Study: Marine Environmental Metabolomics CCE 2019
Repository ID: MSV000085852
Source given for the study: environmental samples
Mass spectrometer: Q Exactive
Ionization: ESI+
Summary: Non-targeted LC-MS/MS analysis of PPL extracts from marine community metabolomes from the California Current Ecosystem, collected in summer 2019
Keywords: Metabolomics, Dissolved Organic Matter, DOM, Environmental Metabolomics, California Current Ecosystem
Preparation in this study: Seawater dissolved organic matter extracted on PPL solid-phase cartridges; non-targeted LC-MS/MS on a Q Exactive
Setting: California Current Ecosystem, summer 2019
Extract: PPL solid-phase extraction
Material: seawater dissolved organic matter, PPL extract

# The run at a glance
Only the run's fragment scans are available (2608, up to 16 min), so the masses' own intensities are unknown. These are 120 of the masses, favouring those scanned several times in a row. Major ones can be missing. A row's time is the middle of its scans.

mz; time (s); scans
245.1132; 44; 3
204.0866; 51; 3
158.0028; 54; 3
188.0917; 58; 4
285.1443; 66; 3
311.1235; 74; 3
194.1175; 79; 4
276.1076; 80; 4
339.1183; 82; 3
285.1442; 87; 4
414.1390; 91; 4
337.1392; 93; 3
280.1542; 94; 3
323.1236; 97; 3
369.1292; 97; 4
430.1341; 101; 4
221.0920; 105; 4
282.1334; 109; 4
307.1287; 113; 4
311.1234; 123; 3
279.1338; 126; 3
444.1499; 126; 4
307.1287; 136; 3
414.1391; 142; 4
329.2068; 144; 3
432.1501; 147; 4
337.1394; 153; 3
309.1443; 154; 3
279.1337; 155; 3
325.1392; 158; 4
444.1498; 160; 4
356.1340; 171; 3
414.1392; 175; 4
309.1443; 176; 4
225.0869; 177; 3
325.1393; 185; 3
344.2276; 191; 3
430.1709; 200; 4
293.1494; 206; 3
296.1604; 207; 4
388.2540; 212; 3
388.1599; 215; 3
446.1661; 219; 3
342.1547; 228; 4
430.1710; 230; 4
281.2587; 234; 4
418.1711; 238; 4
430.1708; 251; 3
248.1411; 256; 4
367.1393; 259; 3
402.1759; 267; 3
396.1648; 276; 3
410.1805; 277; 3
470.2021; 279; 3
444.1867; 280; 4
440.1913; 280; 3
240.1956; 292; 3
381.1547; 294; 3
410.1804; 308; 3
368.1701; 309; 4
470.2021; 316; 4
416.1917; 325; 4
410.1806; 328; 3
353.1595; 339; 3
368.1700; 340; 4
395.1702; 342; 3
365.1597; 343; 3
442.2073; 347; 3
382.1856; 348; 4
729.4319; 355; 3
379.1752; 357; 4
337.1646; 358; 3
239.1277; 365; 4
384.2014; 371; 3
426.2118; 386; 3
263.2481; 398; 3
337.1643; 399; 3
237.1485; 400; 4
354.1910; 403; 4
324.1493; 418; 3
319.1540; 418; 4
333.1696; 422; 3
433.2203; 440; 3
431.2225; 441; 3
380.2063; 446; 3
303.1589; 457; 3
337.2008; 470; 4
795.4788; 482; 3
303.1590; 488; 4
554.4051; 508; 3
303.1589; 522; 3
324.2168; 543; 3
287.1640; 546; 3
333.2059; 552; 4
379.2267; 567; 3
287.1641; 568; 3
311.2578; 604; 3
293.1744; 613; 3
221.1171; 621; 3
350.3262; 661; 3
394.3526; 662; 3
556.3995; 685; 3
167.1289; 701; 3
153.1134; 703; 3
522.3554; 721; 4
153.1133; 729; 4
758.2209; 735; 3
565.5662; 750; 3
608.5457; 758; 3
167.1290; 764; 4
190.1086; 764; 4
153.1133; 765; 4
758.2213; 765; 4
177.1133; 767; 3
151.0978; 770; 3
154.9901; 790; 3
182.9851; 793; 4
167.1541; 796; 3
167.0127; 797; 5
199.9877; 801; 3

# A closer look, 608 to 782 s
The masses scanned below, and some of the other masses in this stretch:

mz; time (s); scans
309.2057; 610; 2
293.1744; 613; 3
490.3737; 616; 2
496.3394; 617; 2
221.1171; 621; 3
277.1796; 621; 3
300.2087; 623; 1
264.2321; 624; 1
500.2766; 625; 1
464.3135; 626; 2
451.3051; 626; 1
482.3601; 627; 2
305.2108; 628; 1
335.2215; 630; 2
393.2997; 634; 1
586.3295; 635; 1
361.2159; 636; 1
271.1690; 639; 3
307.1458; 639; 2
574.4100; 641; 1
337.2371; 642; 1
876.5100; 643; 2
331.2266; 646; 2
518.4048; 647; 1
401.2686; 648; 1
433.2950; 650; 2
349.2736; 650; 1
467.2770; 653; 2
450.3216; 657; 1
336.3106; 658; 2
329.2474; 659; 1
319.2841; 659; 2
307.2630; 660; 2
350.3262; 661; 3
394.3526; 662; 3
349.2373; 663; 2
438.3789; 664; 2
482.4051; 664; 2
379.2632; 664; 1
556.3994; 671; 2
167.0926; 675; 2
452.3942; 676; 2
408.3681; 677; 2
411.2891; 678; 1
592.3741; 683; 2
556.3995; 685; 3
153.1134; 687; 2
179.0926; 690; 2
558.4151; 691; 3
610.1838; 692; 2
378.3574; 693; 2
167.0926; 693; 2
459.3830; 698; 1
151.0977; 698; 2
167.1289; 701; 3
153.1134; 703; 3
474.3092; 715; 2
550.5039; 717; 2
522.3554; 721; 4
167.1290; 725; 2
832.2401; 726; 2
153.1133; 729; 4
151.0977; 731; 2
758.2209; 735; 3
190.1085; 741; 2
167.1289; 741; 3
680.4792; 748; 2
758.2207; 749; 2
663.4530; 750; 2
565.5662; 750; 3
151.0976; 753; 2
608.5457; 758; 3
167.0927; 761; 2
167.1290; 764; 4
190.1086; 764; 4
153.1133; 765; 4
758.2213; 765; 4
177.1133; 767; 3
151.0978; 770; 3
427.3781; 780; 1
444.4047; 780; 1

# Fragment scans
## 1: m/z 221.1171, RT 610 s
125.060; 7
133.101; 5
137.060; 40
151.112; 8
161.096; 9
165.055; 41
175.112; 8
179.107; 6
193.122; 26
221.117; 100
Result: Ion formula C13H17O3+; adduct and structure open.
Assigned peaks:
125.060 C7H9O2+ loss of C6H8O
137.060 C8H9O2+ loss of C5H8O
151.112 C10H15O+ loss of C3H2O2
161.096 C11H13O+ loss of C2H4O2
165.055 C9H9O3+ loss of C4H8
175.112 C12H15O+ loss of CH2O2
179.107 C11H15O2+ loss of C2H2O
193.122 C12H17O2+ loss of CO
221.117 precursor

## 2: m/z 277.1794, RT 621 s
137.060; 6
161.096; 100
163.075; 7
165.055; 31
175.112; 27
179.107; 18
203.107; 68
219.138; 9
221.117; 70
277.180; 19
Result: Ion formula C17H25O3+; adduct and structure open.
Assigned peaks:
137.060 C8H9O2+
161.096 C11H13O+
163.075 C10H11O2+
165.055 C9H9O3+
175.112 C12H15O+
179.107 C11H15O2+ loss of C6H10O
203.107 C13H15O2+ loss of C4H10O
219.138 C14H19O2+ loss of C3H6O
221.117 C13H17O3+ loss of C4H8
277.180 precursor
Chance of each structure for C17H24O3 [M+H]+:
CC(C)(C)C1=CC(=CC(=O)CO)C=C(C(C)(C)C)C1=O: 0.10
none of these: 0.90

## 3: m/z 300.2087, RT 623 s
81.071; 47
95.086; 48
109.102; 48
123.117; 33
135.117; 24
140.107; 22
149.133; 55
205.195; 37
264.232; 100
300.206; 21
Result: Best ion formula, uncertain: C17H31ClNO+.
Assigned peaks:
81.071 C6H9+
95.086 C7H11+
109.102 C8H13+
123.117 C9H15+
135.117 C10H15+
140.107 C8H14NO+
149.133 C11H17+
205.195 C15H25+ loss of C2H6ClNO
264.232 C17H30NO+ loss of HCl
300.206 precursor

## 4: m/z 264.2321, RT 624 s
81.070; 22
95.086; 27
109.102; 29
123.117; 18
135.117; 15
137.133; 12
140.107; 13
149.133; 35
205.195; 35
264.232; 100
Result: Ion formula C17H30NO+; adduct and structure open. Class: Prenol lipids.
Assigned peaks:
81.070 C6H9+
95.086 C7H11+
109.102 C8H13+
123.117 C9H15+
135.117 C10H15+
137.133 C10H17+
140.107 C8H14NO+
149.133 C11H17+
205.195 C15H25+ loss of C2H5NO
264.232 precursor

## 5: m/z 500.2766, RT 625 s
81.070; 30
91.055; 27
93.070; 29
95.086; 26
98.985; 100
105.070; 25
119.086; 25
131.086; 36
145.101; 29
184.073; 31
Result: Ion formula C25H43NO7P+; adduct and structure open. Class: Glycerophospholipids.
Assigned peaks:
81.070 C6H9+
91.055 C7H7+
93.070 C7H9+
95.086 C7H11+
98.985 H4O4P+
105.070 C8H9+
119.086 C9H11+
131.086 C10H11+
184.073 C5H15NO4P+

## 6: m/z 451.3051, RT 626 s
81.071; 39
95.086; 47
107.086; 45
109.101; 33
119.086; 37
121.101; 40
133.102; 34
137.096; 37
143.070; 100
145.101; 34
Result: Likely formula C26H42O6 ([M+H]+, ion C26H43O6+).
Assigned peaks:
81.071 C6H9+
95.086 C7H11+
107.086 C8H11+
109.101 C8H13+
119.086 C9H11+
137.096 C9H13O+
143.070 C7H11O3+

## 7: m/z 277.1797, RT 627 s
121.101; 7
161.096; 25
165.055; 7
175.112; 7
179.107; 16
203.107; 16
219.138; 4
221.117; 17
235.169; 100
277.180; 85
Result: Ion formula C17H25O3+; adduct and structure open.
Assigned peaks:
161.096 C11H13O+
165.055 C9H9O3+
175.112 C12H15O+
179.107 C11H15O2+ loss of C6H10O
203.107 C13H15O2+ loss of C4H10O
221.117 C13H17O3+ loss of C4H8
235.169 C15H23O2+ loss of C2H2O
277.180 precursor

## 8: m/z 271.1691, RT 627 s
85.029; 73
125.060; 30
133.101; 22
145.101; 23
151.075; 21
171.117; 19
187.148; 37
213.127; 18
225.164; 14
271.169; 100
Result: Ion formula C18H23O2+; adduct and structure open.
Assigned peaks:
85.029 C4H5O2+
125.060 C7H9O2+
151.075 C9H11O2+
171.117 C13H15+
187.148 C14H19+ loss of C4H4O2
213.127 C15H17O+ loss of C3H6O
225.164 C17H21+ loss of CH2O2
271.169 precursor

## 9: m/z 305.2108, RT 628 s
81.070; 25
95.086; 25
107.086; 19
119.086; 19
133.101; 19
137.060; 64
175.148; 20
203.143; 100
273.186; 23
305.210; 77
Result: Ion formula C19H29O3+; adduct and structure open. A better scan would help confirm this.
Assigned peaks:
81.070 C6H9+
95.086 C7H11+
107.086 C8H11+
119.086 C9H11+
137.060 C8H9O2+
175.148 C13H19+
203.143 C14H19O+
273.186 C18H25O2+ loss of CH4O
305.210 precursor

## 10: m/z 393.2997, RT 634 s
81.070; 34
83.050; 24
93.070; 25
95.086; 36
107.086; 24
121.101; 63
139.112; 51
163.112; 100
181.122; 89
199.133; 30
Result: Ion formula C24H41O4+; adduct and structure open.
Assigned peaks:
81.070 C6H9+
83.050 C5H7O+
93.070 C7H9+
95.086 C7H11+
107.086 C8H11+
139.112 C9H15O+
163.112 C11H15O+
181.122 C11H17O2+
199.133 C11H19O3+

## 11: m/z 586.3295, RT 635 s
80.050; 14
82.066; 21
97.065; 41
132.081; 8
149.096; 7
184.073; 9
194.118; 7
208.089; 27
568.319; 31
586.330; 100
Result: Precursor ion composition C33H49NO6P+; no structure assigned.
Assigned peaks:
80.050 C5H6N+
82.066 C5H8N+
97.065 C6H9O+
132.081 C9H10N+
149.096 C10H13O+
184.073 C5H15NO4P+
194.118 C11H16NO2+
568.319 C33H47NO5P+ loss of H2O
586.330 precursor

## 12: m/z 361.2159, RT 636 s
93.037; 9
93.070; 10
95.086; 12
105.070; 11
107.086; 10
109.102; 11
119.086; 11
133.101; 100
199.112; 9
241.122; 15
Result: Ion formula C25H29O2+; adduct and structure open. Another ion of the same compound would help confirm this.
Assigned peaks:
93.070 C7H9+
95.086 C7H11+
105.070 C8H9+
107.086 C8H11+
109.102 C8H13+
119.086 C9H11+
199.112 C14H15O+
241.122 C16H17O2+

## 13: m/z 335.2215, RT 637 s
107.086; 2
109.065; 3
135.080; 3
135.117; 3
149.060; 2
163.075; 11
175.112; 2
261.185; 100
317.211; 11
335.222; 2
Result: Likely formula C20H30O4 ([M+H]+, ion C20H31O4+).
Assigned peaks:
163.075 C10H11O2+
261.185 C17H25O2+ loss of C3H6O2
335.222 precursor

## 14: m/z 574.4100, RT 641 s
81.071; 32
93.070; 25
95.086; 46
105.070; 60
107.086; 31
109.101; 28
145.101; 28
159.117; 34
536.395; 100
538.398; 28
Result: Ion formula C34H56NO6+; adduct and structure open.
Assigned peaks:
81.071 C6H9+
93.070 C7H9+
95.086 C7H11+
105.070 C8H9+
107.086 C8H11+
109.101 C8H13+
159.117 C12H15+
536.395 C31H54NO6+ loss of C3H2

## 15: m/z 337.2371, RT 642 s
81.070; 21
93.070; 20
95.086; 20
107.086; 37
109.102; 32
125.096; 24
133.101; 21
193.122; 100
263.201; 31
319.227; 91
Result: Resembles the [M+H-2H2O]+ spectrum of FA 18:2;O3 (m/z 293.2111); the precursor differs by +C2H4O. 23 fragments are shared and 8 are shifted. That gives C20H33O4+. Treat the relationship as a lead only.
Assigned peaks:
81.070 C6H9+
93.070 C7H9+
95.086 C7H11+
107.086 C8H11+
109.102 C8H13+
125.096 C8H13O+
193.122 C12H17O2+
319.227 C20H31O3+ loss of H2O

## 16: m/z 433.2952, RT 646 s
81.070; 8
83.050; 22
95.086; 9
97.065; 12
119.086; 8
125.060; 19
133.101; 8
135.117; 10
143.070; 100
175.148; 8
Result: Ion formula C26H41O5+; adduct and structure open.
Assigned peaks:
81.070 C6H9+
83.050 C5H7O+
95.086 C7H11+
97.065 C6H9O+
119.086 C9H11+
125.060 C7H9O2+
135.117 C10H15+
143.070 C7H11O3+
175.148 C13H19+

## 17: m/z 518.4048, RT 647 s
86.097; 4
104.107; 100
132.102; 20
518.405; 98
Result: Ion formula C28H56NO7+; adduct and structure open.
Assigned peaks:
104.107 C5H14NO+
132.102 C6H14NO2+
518.405 precursor

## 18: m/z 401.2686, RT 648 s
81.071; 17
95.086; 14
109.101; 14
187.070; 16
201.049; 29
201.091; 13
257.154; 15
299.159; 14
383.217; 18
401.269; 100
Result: Best ion formula, uncertain: C25H37O4+.
Assigned peaks:
81.071 C6H9+
95.086 C7H11+
109.101 C8H13+
201.091 C13H13O2+
257.154 C17H21O2+
401.269 precursor

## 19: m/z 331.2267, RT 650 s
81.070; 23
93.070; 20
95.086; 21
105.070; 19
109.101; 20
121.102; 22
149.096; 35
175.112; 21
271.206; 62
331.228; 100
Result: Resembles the [M+H-H2O]+ spectrum of FA 20:4;O (m/z 303.2319); the precursor differs by +CO. (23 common, 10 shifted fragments) That gives C21H31O3+. The link is tentative.
Assigned peaks:
81.070 C6H9+
93.070 C7H9+
95.086 C7H11+
105.070 C8H9+
109.101 C8H13+
149.096 C10H13O+
175.112 C12H15O+
271.206 C19H27O+ loss of C2H4O2
331.228 precursor

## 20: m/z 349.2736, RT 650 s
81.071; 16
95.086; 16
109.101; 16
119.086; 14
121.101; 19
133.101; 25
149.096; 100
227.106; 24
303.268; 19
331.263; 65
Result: Ion formula C22H37O3+; adduct and structure open.
Assigned peaks:
81.071 C6H9+
95.086 C7H11+
109.101 C8H13+
119.086 C9H11+
149.096 C10H13O+

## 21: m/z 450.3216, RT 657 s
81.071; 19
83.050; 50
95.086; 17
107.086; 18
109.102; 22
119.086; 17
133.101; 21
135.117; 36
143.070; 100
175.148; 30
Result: Ion formula C26H44NO5+; adduct and structure open.
Assigned peaks:
81.071 C6H9+
83.050 C5H7O+
95.086 C7H11+
107.086 C8H11+
109.102 C8H13+
119.086 C9H11+
135.117 C10H15+
143.070 C7H11O3+
175.148 C13H19+

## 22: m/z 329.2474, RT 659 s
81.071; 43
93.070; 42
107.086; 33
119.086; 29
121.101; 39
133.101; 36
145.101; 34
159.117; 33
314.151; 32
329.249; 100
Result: Ion formula C22H33O2+; adduct and structure open. Class: Fatty Acyls.
Assigned peaks:
81.071 C6H9+
93.070 C7H9+
107.086 C8H11+
119.086 C9H11+
159.117 C12H15+
329.249 precursor

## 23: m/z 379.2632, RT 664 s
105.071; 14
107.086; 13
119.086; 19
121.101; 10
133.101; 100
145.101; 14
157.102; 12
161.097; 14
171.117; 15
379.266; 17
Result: Best ion formula, uncertain: C26H35O2+.
Assigned peaks:
105.071 C8H9+
107.086 C8H11+
119.086 C9H11+
157.102 C12H13+
161.097 C11H13O+
171.117 C13H15+
379.266 precursor

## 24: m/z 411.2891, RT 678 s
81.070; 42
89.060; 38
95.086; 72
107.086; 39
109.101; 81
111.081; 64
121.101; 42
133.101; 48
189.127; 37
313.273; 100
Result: Best ion formula, uncertain: C27H39O3+.
Assigned peaks:
81.070 C6H9+
95.086 C7H11+
107.086 C8H11+
109.101 C8H13+
111.081 C7H11O+
189.127 C13H17O+

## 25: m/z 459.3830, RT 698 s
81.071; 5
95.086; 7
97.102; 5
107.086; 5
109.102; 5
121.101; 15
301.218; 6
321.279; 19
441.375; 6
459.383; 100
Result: Ion formula C30H51O3+; adduct and structure open.
Assigned peaks:
81.071 C6H9+
95.086 C7H11+
97.102 C7H13+
107.086 C8H11+
109.102 C8H13+
301.218 C20H29O2+
321.279 C21H37O2+
459.383 precursor

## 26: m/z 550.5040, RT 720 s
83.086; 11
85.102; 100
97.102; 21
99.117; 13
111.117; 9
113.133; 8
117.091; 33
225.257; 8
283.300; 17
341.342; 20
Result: Likely formula C31H64O6 ([M+NH4]+, ion C31H68NO6+). Class: Organooxygen compounds.
Assigned peaks:
83.086 C6H11+
85.102 C6H13+
97.102 C7H13+
99.117 C7H15+
111.117 C8H15+
113.133 C8H17+
117.091 C6H13O2+
283.300 C19H39O+
Chance of each structure for C31H64O6 [M+NH4]+:
CCCCCCCCCCCCCCCCOCC(C)OCC(C)OCC(C)OCC(C)OCC(C)O (in silico): 0.19
none of these: 0.81

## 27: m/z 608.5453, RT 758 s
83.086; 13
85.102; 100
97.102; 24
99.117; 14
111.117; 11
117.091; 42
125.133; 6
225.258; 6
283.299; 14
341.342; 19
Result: Likely formula C34H70O7 ([M+NH4]+, ion C34H74NO7+). Class: Organooxygen compounds.
Assigned peaks:
83.086 C6H11+
85.102 C6H13+
97.102 C7H13+
99.117 C7H15+
111.117 C8H15+
117.091 C6H13O2+
125.133 C9H17+
225.258 C16H33+
283.299 C19H39O+
Chance of each structure for C34H70O7 [M+NH4]+:
CCCCCCCCCCCCCCCCOCC(C)OCC(C)OCC(C)OCC(C)OCC(C)OCC(C)O (in silico): 0.21
none of these: 0.79

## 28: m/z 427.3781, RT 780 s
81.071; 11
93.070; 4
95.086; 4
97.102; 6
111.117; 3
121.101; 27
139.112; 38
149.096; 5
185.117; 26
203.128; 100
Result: Likely formula C26H50O4 ([M+H]+, ion C26H51O4+). Class: Fatty Acyls.
Assigned peaks:
81.071 C6H9+
93.070 C7H9+
95.086 C7H11+
97.102 C7H13+
139.112 C9H15O+
149.096 C10H13O+
185.117 C10H17O3+
203.128 C10H19O4+
Chance of each structure for C26H50O4 [M+H]+:
bis (2ethylhexyl) sebacate, CCCCC(CC)COC(=O)CCCCCCCCC(=O)OCC(CC)CCCC: 0.23
Dioctyl sebacate, CCCCCCCCOC(=O)CCCCCCCCC(=O)OCCCCCCCC: 0.09
10-O-(2-ethylhexyl) 1-O-octyl decanedioate, CCCCCCCCOC(=O)CCCCCCCCC(=O)OCC(CC)CCCC: 0.05
bis(6-methylheptyl) decanedioate, CC(C)CCCCCOC(=O)CCCCCCCCC(=O)OCCCCCC(C)C: 0.04
none of these: 0.59

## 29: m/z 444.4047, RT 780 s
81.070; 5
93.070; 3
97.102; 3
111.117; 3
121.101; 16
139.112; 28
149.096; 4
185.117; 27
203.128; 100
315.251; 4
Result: Appears at about the same time as scan 28, and the two masses fit one molecule, C26H50O4, as [M+H]+ there and [M+NH4]+ here. So this ion is probably C26H54NO4+.
Assigned peaks:
81.070 C6H9+
139.112 C9H15O+
185.117 C10H17O3+
203.128 C10H19O4+
Chance of each structure for C26H50O4 [M+NH4]+:
bis (2ethylhexyl) sebacate, CCCCC(CC)COC(=O)CCCCCCCCC(=O)OCC(CC)CCCC: 0.22
Dioctyl sebacate, CCCCCCCCOC(=O)CCCCCCCCC(=O)OCCCCCCCC: 0.08
none of these: 0.70

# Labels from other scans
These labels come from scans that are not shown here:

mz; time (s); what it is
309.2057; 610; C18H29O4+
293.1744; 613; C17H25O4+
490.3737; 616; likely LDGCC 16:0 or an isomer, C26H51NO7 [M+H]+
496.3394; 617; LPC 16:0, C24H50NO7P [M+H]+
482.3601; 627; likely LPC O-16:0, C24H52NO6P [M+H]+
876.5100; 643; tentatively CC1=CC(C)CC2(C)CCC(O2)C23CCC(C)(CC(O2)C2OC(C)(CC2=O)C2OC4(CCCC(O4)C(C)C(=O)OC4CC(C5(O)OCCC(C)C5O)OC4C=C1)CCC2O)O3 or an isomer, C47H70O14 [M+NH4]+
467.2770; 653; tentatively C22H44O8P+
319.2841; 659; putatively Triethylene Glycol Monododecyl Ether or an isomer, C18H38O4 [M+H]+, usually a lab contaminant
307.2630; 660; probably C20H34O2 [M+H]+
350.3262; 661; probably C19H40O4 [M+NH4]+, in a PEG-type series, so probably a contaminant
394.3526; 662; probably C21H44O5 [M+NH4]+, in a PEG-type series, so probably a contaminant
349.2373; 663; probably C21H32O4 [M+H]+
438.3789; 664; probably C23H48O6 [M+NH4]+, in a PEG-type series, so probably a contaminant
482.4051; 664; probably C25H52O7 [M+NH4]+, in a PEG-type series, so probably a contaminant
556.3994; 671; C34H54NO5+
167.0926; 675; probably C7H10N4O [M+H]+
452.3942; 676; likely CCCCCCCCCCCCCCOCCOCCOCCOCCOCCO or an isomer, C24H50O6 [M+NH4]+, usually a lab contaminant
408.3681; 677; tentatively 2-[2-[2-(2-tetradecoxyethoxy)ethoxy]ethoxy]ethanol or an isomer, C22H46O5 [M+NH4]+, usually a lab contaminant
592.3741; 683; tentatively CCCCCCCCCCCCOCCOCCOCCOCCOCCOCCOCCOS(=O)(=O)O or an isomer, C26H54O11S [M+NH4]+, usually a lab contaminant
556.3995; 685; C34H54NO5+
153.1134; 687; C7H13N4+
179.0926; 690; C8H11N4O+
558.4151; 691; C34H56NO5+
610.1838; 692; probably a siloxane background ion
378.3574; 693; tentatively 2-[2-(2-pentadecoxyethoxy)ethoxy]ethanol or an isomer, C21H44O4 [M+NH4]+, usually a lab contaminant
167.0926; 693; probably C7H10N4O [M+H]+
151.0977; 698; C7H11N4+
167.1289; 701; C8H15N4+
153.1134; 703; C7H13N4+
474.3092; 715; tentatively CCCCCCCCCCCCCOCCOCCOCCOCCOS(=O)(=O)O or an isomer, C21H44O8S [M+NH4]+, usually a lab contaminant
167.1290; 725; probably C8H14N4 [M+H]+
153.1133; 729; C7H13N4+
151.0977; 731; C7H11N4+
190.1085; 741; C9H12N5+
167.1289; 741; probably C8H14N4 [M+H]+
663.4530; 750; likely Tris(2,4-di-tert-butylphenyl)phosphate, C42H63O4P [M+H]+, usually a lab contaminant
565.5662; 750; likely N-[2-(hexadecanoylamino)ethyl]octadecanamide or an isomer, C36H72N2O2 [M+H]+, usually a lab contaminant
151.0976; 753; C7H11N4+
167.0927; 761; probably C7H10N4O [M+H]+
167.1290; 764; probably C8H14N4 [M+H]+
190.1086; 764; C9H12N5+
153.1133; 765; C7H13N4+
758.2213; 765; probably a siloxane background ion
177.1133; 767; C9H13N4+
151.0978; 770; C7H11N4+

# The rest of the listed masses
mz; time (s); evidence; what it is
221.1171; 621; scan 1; C13H17O3+
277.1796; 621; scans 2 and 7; C17H25O3+
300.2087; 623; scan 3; tentatively C17H31ClNO+
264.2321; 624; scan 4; C17H30NO+
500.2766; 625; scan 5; C25H43NO7P+
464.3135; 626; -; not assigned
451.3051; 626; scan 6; probably C26H42O6 [M+H]+
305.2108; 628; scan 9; probably C19H29O3+
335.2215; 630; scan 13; probably C20H30O4 [M+H]+
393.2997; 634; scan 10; C24H41O4+
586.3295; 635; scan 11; C33H49NO6P+
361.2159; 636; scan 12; probably C25H29O2+
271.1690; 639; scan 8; C18H23O2+
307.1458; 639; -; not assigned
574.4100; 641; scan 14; C34H56NO6+
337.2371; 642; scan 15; C20H33O4+
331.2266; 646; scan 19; C21H31O3+
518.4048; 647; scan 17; C28H56NO7+
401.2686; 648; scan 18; tentatively C25H37O4+
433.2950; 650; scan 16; C26H41O5+
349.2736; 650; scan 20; C22H37O3+
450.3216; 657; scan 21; C26H44NO5+
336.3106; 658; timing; probably [M+NH4]+ of the molecule that gives 319.2841 (putatively Triethylene Glycol Monododecyl Ether or an isomer), usually a lab contaminant
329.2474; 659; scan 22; C22H33O2+
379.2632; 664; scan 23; tentatively C26H35O2+
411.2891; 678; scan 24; tentatively C27H39O3+
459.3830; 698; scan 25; C30H51O3+
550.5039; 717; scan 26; probably C31H64O6 [M+NH4]+
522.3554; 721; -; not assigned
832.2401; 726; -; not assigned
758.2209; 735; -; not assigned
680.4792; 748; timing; probably [M+NH4]+ of the molecule that gives 663.4530 (likely Tris(2,4-di-tert-butylphenyl)phosphate), usually a lab contaminant
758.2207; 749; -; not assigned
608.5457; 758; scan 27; probably C34H70O7 [M+NH4]+
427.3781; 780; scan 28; probably C26H50O4 [M+H]+
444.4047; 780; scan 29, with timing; probably [M+NH4]+ of the molecule that gives 427.3781 (C26H50O4)

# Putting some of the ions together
- At 659 s, 2 masses probably come from one molecule, putatively Triethylene Glycol Monododecyl Ether or an isomer (C18H38O4), usually a lab contaminant: 319.2841 [M+H]+ and 336.3106 [M+NH4]+.
- At 750 s, 2 masses probably come from one molecule, likely Tris(2,4-di-tert-butylphenyl)phosphate (C42H63O4P), usually a lab contaminant: 663.4530 [M+H]+ and 680.4792 [M+NH4]+.
- At 780 s, 2 masses probably come from one molecule, C26H50O4: 427.3781 [M+H]+ and 444.4047 [M+NH4]+.